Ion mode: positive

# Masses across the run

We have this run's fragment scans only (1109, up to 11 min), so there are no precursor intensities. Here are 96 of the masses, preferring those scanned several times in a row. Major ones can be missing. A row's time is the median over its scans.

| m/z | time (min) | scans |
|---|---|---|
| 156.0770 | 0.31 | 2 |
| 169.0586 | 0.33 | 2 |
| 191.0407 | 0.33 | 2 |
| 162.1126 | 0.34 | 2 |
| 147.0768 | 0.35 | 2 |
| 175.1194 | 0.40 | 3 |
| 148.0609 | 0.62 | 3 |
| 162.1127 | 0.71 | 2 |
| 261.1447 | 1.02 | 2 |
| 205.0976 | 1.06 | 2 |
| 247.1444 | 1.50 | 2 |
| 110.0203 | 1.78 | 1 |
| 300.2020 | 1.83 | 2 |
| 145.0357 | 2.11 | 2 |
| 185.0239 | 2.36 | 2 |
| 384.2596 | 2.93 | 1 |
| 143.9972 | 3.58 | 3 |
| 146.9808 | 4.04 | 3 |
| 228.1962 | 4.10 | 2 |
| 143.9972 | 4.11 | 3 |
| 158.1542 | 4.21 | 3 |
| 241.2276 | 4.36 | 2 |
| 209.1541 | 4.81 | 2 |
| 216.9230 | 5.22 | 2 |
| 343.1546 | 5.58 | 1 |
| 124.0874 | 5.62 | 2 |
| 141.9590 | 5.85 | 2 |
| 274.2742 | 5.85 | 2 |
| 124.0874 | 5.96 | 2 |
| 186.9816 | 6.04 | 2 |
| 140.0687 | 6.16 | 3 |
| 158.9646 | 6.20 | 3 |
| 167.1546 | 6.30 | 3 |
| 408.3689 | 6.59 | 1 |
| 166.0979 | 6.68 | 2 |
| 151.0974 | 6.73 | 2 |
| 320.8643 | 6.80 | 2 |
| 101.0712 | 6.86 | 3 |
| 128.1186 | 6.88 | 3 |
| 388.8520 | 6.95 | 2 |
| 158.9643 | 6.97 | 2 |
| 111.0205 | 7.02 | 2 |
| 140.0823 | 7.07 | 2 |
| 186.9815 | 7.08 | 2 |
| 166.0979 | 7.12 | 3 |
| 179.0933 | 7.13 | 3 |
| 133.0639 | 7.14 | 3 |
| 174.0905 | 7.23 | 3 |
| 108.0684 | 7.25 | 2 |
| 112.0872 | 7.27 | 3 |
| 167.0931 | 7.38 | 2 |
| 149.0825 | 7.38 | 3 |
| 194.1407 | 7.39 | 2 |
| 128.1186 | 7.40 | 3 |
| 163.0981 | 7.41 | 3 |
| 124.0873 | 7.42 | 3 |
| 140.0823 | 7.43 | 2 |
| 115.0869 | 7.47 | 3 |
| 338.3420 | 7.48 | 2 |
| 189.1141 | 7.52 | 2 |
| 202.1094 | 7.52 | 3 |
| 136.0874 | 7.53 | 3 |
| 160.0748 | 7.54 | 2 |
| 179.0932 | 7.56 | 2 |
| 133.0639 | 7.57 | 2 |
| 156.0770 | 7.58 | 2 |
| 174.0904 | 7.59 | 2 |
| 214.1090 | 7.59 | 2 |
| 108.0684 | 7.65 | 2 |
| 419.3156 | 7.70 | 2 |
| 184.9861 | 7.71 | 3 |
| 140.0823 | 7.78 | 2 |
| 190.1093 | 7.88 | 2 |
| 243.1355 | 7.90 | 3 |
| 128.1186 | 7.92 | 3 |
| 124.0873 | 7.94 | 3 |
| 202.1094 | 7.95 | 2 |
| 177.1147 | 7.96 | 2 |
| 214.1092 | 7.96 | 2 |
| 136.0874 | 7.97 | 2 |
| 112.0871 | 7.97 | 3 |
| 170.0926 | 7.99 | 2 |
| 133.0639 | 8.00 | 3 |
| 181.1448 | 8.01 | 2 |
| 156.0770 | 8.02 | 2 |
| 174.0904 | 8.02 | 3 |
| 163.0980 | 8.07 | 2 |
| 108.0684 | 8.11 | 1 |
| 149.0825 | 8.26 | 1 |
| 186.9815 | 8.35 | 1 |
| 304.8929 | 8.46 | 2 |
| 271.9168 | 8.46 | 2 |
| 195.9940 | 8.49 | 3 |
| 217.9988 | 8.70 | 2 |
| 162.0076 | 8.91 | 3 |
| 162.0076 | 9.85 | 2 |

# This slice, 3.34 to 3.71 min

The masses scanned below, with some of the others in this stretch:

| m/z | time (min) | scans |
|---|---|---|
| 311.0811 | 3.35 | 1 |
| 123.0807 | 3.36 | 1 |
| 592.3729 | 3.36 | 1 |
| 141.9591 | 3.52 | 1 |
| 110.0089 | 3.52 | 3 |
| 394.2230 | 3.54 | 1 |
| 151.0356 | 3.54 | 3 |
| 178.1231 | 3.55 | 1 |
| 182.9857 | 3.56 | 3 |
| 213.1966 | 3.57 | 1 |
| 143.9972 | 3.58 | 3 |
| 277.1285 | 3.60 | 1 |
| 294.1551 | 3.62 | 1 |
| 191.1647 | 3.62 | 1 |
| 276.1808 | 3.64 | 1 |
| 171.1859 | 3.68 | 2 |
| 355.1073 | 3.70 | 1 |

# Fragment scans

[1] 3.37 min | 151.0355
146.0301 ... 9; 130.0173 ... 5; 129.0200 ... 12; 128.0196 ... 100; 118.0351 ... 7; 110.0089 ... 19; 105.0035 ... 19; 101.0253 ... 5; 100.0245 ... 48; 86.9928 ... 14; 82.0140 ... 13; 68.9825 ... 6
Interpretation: Reads as magnesium adduct ion (MgC5H7N2O2+). Confidence 0.79.

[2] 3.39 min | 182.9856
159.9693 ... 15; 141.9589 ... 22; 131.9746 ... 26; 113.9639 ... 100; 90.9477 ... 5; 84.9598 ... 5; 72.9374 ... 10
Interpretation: Reads as inorganic or metal-containing ion. Confidence 0.80.

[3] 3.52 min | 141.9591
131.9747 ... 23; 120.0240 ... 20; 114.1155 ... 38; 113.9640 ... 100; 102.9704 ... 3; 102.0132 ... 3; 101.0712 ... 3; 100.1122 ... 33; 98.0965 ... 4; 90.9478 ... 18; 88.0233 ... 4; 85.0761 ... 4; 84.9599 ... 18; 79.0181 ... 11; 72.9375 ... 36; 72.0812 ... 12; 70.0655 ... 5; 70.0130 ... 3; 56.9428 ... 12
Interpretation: Reads as inorganic or metal-containing ion. Confidence 0.80.

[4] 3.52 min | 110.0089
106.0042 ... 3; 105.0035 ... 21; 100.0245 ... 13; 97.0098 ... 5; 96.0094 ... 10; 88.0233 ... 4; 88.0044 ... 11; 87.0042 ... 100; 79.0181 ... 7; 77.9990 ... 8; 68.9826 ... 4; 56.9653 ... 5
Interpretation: Reads as magnesium adduct ion (MgC3H4NO2+). Confidence 0.94.

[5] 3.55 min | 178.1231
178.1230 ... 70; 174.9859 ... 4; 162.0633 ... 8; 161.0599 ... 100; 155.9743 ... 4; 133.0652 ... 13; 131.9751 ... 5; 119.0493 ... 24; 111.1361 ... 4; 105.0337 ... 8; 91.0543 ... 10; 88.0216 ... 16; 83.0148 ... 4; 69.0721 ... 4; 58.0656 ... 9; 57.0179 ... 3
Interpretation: Ion formula C11H16NO+; adduct and structure open. A better scan would help confirm this.

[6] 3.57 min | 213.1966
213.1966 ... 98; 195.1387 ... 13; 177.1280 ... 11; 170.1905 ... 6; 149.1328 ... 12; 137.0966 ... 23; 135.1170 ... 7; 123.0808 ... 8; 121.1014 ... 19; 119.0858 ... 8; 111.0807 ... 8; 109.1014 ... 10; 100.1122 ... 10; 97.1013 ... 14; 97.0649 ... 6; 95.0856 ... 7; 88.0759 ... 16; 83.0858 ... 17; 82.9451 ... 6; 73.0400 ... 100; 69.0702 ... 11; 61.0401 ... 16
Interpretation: Ion C12H25N2O+, likely [M+H]+ of C12H24N2O; structure open. Confidence 0.84.
Peak assignments: 213.1966 C12H25N2O+ precursor | 170.1905 C11H24N+ (loss of HNCO) | 149.1328 C11H17+ | 135.1170 C10H15+ | 121.1014 C9H13+ | 111.0807 C7H11O+ (loss of C5H14N2) | 109.1014 C8H13+ (loss of C4H12N2O) | 100.1122 C6H14N+ (loss of C6H11NO) | 97.1013 C7H13+ (loss of C5H12N2O) | 97.0649 C6H9O+ (loss of C6H16N2) | 95.0856 C7H11+ (loss of C5H14N2O) | 88.0759 C4H10NO+ (loss of C8H15N) | 83.0858 C6H11+ (loss of C6H14N2O) | 73.0400 C2H5N2O+ (loss of C10H20) | 69.0702 C5H9+ (loss of C7H16N2O)

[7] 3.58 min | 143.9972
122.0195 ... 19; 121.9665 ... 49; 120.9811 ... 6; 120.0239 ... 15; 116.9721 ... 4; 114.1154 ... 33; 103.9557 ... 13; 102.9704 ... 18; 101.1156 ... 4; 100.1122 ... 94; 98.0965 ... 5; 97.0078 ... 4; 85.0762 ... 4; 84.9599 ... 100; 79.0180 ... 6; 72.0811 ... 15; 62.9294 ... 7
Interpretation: Small ions: 79.0180 C5H3O+. No confident formula. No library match.

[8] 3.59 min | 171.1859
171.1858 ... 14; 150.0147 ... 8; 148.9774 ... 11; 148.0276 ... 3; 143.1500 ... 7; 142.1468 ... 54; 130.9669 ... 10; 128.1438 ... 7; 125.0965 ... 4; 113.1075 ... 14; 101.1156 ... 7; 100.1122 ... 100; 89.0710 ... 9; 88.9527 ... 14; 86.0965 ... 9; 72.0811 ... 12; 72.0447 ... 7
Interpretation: Ion C10H23N2+, likely [M+H]+ of C10H22N2; structure open. Confidence 0.88.
Possible structures for C10H22N2 [M+H]+ (probability): 0.17 N,N,N',N'-tetraethylethene-1,2-diamine, CCN(C=CN(CC)CC)CC | 0.83 something else
Peak assignments: 171.1858 C10H23N2+ precursor | 128.1438 C8H18N+ (loss of C2H5N) | 113.1075 C6H13N2+ (loss of C4H10) | 100.1122 C6H14N+ (loss of C4H9N) | 86.0965 C5H12N+ (loss of C5H11N) | 72.0811 C4H10N+ (loss of C6H13N)

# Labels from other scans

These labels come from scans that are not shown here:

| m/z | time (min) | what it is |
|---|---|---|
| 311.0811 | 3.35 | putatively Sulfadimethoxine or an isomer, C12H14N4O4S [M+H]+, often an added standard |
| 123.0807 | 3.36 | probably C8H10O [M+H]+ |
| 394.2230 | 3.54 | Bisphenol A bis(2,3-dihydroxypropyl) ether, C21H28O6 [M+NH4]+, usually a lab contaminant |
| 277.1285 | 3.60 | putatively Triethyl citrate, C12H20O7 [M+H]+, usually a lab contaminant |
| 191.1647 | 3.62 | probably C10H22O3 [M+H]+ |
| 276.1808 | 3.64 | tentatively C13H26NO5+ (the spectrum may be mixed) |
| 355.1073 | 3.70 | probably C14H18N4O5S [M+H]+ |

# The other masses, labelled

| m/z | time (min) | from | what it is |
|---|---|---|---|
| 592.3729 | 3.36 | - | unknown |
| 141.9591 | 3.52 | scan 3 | probably an inorganic or metal-containing ion |
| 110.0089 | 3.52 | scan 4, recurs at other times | probably a magnesium adduct ion (perhaps background, or a peak's tail) |
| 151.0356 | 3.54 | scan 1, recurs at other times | probably a magnesium adduct ion (perhaps background, or a peak's tail) |
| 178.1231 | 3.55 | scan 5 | probably C11H16NO+ |
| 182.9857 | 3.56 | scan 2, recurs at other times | probably an inorganic or metal-containing ion (perhaps background, or a peak's tail) |
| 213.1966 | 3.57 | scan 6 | probably C12H24N2O [M+H]+ |
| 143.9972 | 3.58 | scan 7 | unknown |
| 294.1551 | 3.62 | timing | probably [M+NH4]+ of the molecule that gives 277.1285 (putatively Triethyl citrate), usually a lab contaminant |
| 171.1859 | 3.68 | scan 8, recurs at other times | probably C10H22N2 [M+H]+ (perhaps background, or a peak's tail) |

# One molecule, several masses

- At 3.60 min, 2 masses probably come from one molecule, putatively Triethyl citrate (C12H20O7), usually a lab contaminant: 277.1285 [M+H]+ and 294.1551 [M+NH4]+.